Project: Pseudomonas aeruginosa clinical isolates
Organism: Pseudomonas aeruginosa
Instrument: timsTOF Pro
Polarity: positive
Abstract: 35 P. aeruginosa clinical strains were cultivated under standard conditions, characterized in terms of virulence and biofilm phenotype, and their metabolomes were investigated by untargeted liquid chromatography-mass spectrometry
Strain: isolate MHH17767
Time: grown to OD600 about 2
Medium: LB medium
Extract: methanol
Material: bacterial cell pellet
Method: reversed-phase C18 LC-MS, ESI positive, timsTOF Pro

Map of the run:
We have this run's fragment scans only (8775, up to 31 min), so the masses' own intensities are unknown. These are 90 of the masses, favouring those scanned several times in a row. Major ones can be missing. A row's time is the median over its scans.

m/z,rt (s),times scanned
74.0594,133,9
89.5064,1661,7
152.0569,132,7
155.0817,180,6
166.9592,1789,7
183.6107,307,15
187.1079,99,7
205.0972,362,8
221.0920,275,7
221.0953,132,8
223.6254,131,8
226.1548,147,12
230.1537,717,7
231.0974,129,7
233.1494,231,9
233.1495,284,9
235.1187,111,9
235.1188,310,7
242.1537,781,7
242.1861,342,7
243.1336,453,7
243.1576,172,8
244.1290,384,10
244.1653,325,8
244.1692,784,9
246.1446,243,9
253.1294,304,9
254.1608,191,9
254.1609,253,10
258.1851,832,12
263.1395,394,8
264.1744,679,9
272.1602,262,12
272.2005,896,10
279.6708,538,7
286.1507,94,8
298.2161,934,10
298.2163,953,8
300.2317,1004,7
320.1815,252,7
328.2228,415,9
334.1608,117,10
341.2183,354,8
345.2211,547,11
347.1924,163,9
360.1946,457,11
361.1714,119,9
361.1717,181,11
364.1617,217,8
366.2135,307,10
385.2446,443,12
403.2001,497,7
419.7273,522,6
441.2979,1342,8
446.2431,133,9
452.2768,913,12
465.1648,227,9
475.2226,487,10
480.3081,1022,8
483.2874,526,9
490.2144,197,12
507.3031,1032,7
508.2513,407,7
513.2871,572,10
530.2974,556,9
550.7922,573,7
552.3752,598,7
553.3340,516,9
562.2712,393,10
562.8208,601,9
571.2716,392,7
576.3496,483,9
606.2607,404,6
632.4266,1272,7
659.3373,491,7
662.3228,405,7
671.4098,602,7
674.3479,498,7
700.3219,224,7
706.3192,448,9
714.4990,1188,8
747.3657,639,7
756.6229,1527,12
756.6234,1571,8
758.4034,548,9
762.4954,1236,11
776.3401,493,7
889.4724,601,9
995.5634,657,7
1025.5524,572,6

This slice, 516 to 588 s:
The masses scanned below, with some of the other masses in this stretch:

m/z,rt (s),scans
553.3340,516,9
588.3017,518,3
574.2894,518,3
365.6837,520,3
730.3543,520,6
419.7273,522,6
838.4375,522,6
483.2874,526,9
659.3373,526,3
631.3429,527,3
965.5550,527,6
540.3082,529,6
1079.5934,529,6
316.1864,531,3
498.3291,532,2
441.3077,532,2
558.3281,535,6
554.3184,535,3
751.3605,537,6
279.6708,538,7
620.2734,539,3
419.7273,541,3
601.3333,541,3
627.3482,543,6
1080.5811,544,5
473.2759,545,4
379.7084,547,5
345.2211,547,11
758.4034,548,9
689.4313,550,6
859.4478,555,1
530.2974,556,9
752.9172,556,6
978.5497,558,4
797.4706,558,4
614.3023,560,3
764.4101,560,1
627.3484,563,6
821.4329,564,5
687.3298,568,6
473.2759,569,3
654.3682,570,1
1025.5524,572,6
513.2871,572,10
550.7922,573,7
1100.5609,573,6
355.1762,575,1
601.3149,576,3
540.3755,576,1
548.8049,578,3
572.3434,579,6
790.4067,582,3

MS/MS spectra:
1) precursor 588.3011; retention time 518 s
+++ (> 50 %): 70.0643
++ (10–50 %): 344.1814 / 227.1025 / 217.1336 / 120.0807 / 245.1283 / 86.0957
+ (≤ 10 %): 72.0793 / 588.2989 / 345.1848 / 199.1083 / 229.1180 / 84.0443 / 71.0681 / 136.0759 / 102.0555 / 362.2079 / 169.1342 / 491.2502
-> Ion C29H42N5O8+, likely [M+H]+ of C29H41N5O8; structure open. Class: Polypeptides.
Possible structures for C29H41N5O8 [M+H]+ (probability):
CC(C)C(NC(=O)C(CCC(=O)O)NC(=O)C1CCCN1C(=O)C(Cc1ccccc1)NC(=O)C1CCCN1)C(=O)O (in silico) 0.17
CC(C)C(NC(=O)C(CCC(=O)O)NC(=O)C1CCCN1C(=O)C1CCCN1C(=O)C(N)Cc1ccccc1)C(=O)O (in silico) 0.05
none of these 0.78
Peak assignments:
70.0643 C4H8N+
86.0957 C5H12N+
120.0807 C8H10N+
199.1083 C9H15N2O3+
217.1336 C13H17N2O+
227.1025 C10H15N2O4+
229.1180 C10H17N2O4+
245.1283 C14H17N2O2+
344.1814 C15H26N3O6+
588.2989 C29H42N5O8+ precursor

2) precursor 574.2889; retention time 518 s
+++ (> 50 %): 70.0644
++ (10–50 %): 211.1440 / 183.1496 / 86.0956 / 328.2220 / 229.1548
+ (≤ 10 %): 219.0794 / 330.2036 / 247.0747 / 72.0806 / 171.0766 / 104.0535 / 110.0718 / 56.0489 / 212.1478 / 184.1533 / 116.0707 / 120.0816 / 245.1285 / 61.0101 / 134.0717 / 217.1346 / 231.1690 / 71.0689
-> Ion C25H44N5O8S+, likely [M+H]+ of C25H43N5O8S; structure open.
Peak assignments:
56.0489 C3H6N+
70.0644 C4H8N+
72.0806 C4H10N+
86.0956 C5H12N+
104.0535 C4H10NS+
110.0718 C5H8N3+
171.0766 C7H11N2O3+
183.1496 C10H19N2O+
211.1440 C11H19N2O2+
229.1548 C11H21N2O3+
330.2036 C15H28N3O5+

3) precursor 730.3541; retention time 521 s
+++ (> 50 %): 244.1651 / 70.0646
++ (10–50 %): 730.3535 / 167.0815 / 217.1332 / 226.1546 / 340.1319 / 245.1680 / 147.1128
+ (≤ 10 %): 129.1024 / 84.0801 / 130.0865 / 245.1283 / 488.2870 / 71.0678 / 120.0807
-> Ion C35H52N7O8S+, likely [M+H]+ of C35H51N7O8S; structure open. Class: Carboxylic acids and derivatives.
Peak assignments:
70.0646 C4H8N+
84.0801 C5H10N+
129.1024 C6H13N2O+
130.0865 C6H12NO2+
147.1128 C6H15N2O2+
167.0815 C8H11N2O2+
217.1332 C13H17N2O+
226.1546 C11H20N3O2+
244.1651 C11H22N3O3+
245.1283 C14H17N2O2+
730.3535 C35H52N7O8S+ precursor

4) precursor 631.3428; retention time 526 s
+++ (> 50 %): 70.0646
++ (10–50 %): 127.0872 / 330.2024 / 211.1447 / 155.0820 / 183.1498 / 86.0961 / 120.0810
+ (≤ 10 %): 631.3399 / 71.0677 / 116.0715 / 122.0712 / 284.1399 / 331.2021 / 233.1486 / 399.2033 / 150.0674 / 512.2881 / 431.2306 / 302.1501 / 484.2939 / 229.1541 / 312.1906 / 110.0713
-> Ion C31H47N6O8+, likely [M+H]+ of C31H46N6O8; structure open. Class: Polypeptides.
Peak assignments:
70.0646 C4H8N+
86.0961 C5H12N+
116.0715 C5H10NO2+
120.0810 C8H10N+
122.0712 C6H8N3+
127.0872 C6H11N2O+
155.0820 C7H11N2O2+
183.1498 C10H19N2O+
211.1447 C11H19N2O2+
284.1399 C16H18N3O2+
330.2024 C15H28N3O5+
331.2021 C19H27N2O3+
631.3399 C31H47N6O8+ precursor

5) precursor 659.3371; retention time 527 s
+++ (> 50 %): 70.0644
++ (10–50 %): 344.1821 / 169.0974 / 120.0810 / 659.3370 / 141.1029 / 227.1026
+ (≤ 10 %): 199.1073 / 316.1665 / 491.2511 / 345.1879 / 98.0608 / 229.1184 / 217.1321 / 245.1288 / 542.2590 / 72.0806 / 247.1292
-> Ion C32H47N6O9+, likely [M+H]+ of C32H46N6O9; structure open. Class: Carboxylic acids and derivatives.
Possible structures for C32H46N6O9 [M+H]+ (probability):
CC(N)C(=O)N1CCCC1C(=O)NC(Cc1ccccc1)C(=O)N1CCCC1C(=O)NC(CCC(=O)O)C(=O)NC(C(=O)O)C(C)C (in silico) 0.24
none of these 0.76
Peak assignments:
70.0644 C4H8N+
98.0608 C5H8NO+
120.0810 C8H10N+
141.1029 C7H13N2O+
169.0974 C8H13N2O2+
199.1073 C9H15N2O3+
227.1026 C10H15N2O4+
229.1184 C10H17N2O4+
316.1665 C17H22N3O3+
344.1821 C15H26N3O6+
491.2511 C24H35N4O7+
659.3370 C32H47N6O9+ precursor

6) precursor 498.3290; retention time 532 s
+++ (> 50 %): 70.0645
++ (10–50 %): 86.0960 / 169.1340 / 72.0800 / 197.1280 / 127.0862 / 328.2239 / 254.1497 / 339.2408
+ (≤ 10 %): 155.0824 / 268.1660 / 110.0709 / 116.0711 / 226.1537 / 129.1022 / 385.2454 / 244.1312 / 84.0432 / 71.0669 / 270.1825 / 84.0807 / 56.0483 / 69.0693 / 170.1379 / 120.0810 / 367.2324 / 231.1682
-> Ion C24H44N5O6+, likely [M+H]+ of C24H43N5O6; structure open. Class: Polypeptides.
Peak assignments:
70.0645 C4H8N+
72.0800 C4H10N+
86.0960 C5H12N+
110.0709 C5H8N3+
116.0711 C5H10NO2+
127.0862 C6H11N2O+
129.1022 C6H13N2O+
155.0824 C7H11N2O2+
169.1340 C9H17N2O+
197.1280 C10H17N2O2+
254.1497 C12H20N3O3+
268.1660 C13H22N3O3+
270.1825 C13H24N3O3+
328.2239 C16H30N3O4+
385.2454 C18H33N4O5+

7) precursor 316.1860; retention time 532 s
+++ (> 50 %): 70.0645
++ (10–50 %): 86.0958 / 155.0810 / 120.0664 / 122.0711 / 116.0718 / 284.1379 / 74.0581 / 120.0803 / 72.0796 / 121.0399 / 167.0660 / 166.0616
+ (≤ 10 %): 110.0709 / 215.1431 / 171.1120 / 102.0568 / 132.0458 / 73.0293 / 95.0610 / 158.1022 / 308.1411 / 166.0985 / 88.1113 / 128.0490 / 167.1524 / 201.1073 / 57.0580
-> Ion C14H26N3O5+, likely [M+H]+ of C14H25N3O5; structure open.
Peak assignments:
70.0645 C4H8N+
73.0293 C3H5O2+
86.0958 C5H12N+
88.1113 C5H14N+
95.0610 C5H7N2+
110.0709 C5H8N3+
120.0664 C4H10NO3+
120.0803 C8H10N+
121.0399 C6H5N2O+
122.0711 C6H8N3+
128.0490 C9H6N+
155.0810 C7H11N2O2+
166.0616 C7H8N3O2+
166.0985 C8H12N3O+
167.0660 C4H11N2O5+
171.1120 C8H15N2O2+
284.1379 C13H20N2O5+•

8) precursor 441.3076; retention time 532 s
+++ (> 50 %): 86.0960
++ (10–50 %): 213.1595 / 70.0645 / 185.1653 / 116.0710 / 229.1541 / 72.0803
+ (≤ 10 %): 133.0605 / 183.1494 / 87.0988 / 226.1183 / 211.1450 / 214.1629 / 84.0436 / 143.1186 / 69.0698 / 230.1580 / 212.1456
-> Ion C22H41N4O5+, likely [M+H]+ of C22H40N4O5; structure open. Class: Polypeptides.
Peak assignments:
70.0645 C4H8N+
72.0803 C4H10N+
84.0436 C4H6NO+
86.0960 C5H12N+
116.0710 C5H10NO2+
133.0605 C4H9N2O3+
143.1186 C7H15N2O+
183.1494 C10H19N2O+
185.1653 C10H21N2O+
211.1450 C11H19N2O2+
213.1595 C11H21N2O2+
226.1183 C10H16N3O3+
229.1541 C11H21N2O3+

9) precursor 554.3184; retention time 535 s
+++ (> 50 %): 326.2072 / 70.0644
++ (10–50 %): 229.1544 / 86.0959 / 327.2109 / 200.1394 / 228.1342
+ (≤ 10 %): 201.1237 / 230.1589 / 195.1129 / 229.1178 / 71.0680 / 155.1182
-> Ion C26H44N5O8+, likely [M+H]+ of C26H43N5O8; structure open. Class: Polypeptides.
Possible structures for C26H43N5O8 [M+H]+ (probability):
CCC(C)C(NC(=O)C1CCCN1C(=O)C1CCCN1C(=O)C(NC(=O)C(N)CC(=O)O)C(C)CC)C(=O)O (in silico) 0.11
none of these 0.89
Peak assignments:
70.0644 C4H8N+
86.0959 C5H12N+
200.1394 C9H18N3O2+
201.1237 C9H17N2O3+
228.1342 C10H18N3O3+
229.1544 C11H21N2O3+
326.2072 C16H28N3O4+

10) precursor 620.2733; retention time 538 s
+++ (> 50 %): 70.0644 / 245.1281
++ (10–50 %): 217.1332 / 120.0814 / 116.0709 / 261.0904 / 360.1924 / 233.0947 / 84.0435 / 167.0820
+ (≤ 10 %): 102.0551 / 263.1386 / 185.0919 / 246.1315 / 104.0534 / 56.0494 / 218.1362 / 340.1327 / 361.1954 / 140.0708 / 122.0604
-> Ion C29H42N5O8S+, likely [M+H]+ of C29H41N5O8S; structure open. Class: Polypeptides.
Possible structures for C29H41N5O8S [M+H]+ (probability):
CSCCC(NC(=O)C(N)CCC(=O)O)C(=O)N1CCCC1C(=O)NC(Cc1ccccc1)C(=O)N1CCCC1C(=O)O (in silico) 0.23
none of these 0.77
Peak assignments:
56.0494 C3H6N+
70.0644 C4H8N+
102.0551 C4H8NO2+
104.0534 C4H10NS+
116.0709 C5H10NO2+
120.0814 C8H10N+
167.0820 C8H11N2O2+
185.0919 C8H13N2O3+
217.1332 C13H17N2O+
233.0947 C9H17N2O3S+
245.1281 C14H17N2O2+
263.1386 C14H19N2O3+

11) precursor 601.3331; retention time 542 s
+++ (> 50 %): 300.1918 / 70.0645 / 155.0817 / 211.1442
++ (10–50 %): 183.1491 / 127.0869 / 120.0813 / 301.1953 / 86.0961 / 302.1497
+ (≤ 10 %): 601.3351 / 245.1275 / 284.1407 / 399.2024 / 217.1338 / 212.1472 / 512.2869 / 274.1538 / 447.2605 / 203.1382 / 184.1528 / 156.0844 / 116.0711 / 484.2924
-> Ion C30H45N6O7+, likely [M+H]+ of C30H44N6O7; structure open. Class: Polypeptides.
Possible structures for C30H44N6O7 [M+H]+ (probability):
CC(C)CC(NC(=O)C1CCCN1C(=O)C(Cc1ccccc1)NC(=O)C1CCCN1C(=O)CN)C(=O)NC(C)C(=O)O (in silico) 0.08
CCC(C)C(NC(=O)C1CCCN1C(=O)C(Cc1ccccc1)NC(=O)C1CCCN1C(=O)CN)C(=O)NC(C)C(=O)O (in silico) 0.04
none of these 0.88
Peak assignments:
70.0645 C4H8N+
86.0961 C5H12N+
120.0813 C8H10N+
127.0869 C6H11N2O+
155.0817 C7H11N2O2+
183.1491 C10H19N2O+
211.1442 C11H19N2O2+
217.1338 C13H17N2O+
284.1407 C16H18N3O2+
300.1918 C14H26N3O4+
302.1497 C16H20N3O3+
399.2024 C21H27N4O4+
447.2605 C23H35N4O5+
512.2869 C27H38N5O5+ loss of C3H7NO2
601.3351 C30H45N6O7+ precursor

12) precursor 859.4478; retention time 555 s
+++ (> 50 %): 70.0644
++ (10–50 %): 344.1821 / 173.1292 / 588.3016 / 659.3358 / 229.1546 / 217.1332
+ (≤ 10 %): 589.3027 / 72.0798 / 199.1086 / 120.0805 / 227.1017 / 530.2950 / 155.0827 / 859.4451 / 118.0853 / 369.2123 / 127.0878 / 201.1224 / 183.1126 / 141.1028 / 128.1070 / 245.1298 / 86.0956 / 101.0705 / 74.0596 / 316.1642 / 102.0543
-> Low-mass fragments fit 120.0805 C8H10N+, 70.0644 C4H8N+.

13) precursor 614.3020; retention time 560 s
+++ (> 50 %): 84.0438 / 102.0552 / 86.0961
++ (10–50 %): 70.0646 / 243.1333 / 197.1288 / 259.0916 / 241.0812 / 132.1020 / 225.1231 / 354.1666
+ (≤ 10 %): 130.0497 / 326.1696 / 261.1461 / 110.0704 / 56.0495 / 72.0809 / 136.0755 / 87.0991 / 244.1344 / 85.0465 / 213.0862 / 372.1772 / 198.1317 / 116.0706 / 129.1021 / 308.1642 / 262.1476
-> Ion C27H44N5O11+, likely [M+H]+ of C27H43N5O11; structure open. Class: Polypeptides.
Possible structures for C27H43N5O11 [M+H]+ (probability):
CC(C)CC(NC(=O)C(CCC(=O)O)NC(=O)C(CCC(=O)O)NC(=O)C(CC(C)C)NC(=O)C1CCC(=O)N1)C(=O)O (in silico) 0.11
CCC(C)C(NC(=O)C(CCC(=O)O)NC(=O)C(CCC(=O)O)NC(=O)C(NC(=O)C1CCC(=O)N1)C(C)CC)C(=O)O (in silico) 0.05
none of these 0.84
Peak assignments:
56.0495 C3H6N+
70.0646 C4H8N+
72.0809 C4H10N+
84.0438 C4H6NO+
86.0961 C5H12N+
102.0552 C4H8NO2+
110.0704 C5H8N3+
116.0706 C5H10NO2+
129.1021 C6H13N2O+
130.0497 C5H8NO3+
132.1020 C6H14NO2+
136.0755 C8H10NO+
197.1288 C10H17N2O2+
213.0862 C9H13N2O4+
225.1231 C11H17N2O3+
241.0812 C10H13N2O5+
243.1333 C11H19N2O4+
261.1461 C11H21N2O5+
308.1642 C20H22NO2+
326.1696 C15H24N3O5+
354.1666 C16H24N3O6+
372.1772 C16H26N3O7+

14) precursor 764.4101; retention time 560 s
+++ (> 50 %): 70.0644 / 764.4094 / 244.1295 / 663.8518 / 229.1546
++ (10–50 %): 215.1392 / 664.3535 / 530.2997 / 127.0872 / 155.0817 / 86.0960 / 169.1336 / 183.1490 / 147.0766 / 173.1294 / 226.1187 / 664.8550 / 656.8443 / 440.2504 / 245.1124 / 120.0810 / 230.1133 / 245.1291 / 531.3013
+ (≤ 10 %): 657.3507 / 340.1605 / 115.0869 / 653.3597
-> Low-mass fragments fit 147.0766 C5H11N2O3+, 127.0872 C6H11N2O+, 120.0810 C8H10N+, 115.0869 C5H11N2O+, 86.0960 C5H12N+, 70.0644 C4H8N+.

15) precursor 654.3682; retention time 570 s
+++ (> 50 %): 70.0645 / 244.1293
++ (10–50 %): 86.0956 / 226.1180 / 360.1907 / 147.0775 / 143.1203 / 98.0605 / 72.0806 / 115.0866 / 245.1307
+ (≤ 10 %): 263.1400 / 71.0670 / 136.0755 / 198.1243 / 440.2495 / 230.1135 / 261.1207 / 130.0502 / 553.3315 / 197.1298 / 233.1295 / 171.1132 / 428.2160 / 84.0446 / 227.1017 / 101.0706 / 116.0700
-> Low-mass fragments fit 130.0502 C5H8NO3+, 116.0700 C5H10NO2+, 115.0866 C5H11N2O+, 101.0706 C4H9N2O+, 98.0605 C5H8NO+, 86.0956 C5H12N+, 84.0446 C4H6NO+, 72.0806 C4H10N+, 70.0645 C4H8N+.

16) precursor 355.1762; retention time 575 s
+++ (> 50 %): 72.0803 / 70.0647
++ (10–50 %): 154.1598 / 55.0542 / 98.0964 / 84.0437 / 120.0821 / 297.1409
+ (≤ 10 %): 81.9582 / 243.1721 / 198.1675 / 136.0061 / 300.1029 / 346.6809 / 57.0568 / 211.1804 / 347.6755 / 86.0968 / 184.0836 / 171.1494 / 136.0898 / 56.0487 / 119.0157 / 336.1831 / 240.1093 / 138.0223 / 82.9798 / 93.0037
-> Ion C19H23N4O3+, likely [M+H]+ of C19H22N4O3; structure open.
Peak assignments:
55.0542 C4H7+
56.0487 C3H6N+
70.0647 C4H8N+
72.0803 C4H10N+
84.0437 C4H6NO+
86.0968 C5H12N+
98.0964 C6H12N+

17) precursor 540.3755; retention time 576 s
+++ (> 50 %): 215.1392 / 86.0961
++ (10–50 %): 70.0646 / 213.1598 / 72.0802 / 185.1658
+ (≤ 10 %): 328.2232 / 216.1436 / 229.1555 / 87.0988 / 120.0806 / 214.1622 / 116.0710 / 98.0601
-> Ion C27H50N5O6+, likely [M+H]+ of C27H49N5O6; structure open. Class: Polypeptides.
Peak assignments:
70.0646 C4H8N+
72.0802 C4H10N+
86.0961 C5H12N+
185.1658 C10H21N2O+
213.1598 C11H21N2O2+
215.1392 C10H19N2O3+
328.2232 C16H30N3O4+

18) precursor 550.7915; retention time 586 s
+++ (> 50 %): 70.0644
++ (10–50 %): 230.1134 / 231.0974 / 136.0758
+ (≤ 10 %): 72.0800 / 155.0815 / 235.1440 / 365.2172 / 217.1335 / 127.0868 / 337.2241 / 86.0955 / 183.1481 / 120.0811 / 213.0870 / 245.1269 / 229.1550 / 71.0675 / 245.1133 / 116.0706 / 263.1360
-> Low-mass fragments fit 120.0811 C8H10N+, 72.0800 C4H10N+, 70.0644 C4H8N+.

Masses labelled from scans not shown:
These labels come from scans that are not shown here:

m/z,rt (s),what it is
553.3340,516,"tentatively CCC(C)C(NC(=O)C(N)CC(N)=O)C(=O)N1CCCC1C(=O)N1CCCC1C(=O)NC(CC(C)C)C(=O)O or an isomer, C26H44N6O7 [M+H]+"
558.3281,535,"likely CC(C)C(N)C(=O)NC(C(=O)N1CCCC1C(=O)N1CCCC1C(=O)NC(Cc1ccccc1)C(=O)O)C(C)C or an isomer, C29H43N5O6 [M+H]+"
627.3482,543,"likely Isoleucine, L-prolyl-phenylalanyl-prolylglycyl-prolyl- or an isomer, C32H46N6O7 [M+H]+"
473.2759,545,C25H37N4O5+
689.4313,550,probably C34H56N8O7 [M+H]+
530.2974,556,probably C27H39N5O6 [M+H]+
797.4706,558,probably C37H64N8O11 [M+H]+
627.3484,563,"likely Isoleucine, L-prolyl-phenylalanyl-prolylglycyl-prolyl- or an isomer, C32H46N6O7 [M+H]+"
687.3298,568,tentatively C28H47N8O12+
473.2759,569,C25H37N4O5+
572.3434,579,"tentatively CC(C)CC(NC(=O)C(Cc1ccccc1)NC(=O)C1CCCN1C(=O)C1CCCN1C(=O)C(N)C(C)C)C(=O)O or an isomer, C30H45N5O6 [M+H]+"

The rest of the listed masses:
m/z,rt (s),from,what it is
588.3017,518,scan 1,probably C29H41N5O8 [M+H]+
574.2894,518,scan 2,probably C25H43N5O8S [M+H]+
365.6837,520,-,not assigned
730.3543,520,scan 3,probably C35H51N7O8S [M+H]+
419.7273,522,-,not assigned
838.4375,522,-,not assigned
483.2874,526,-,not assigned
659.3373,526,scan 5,probably C32H46N6O9 [M+H]+
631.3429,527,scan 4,probably C31H46N6O8 [M+H]+
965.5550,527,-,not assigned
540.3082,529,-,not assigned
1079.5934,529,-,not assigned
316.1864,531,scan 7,probably C14H25N3O5 [M+H]+
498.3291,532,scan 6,probably C24H43N5O6 [M+H]+
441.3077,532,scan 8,probably C22H40N4O5 [M+H]+
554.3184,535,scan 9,probably C26H43N5O8 [M+H]+
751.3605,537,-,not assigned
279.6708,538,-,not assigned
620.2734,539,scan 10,probably C29H41N5O8S [M+H]+
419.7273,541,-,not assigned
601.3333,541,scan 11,probably C30H44N6O7 [M+H]+
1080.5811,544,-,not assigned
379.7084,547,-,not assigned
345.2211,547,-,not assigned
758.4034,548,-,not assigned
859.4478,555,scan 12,not assigned
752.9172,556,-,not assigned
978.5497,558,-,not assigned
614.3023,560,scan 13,probably C27H43N5O11 [M+H]+
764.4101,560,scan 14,not assigned
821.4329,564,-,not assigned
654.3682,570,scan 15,not assigned
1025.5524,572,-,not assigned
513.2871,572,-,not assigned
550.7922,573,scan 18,not assigned
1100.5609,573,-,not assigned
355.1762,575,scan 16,probably C19H22N4O3 [M+H]+
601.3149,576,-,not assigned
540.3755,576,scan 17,probably C27H49N5O6 [M+H]+
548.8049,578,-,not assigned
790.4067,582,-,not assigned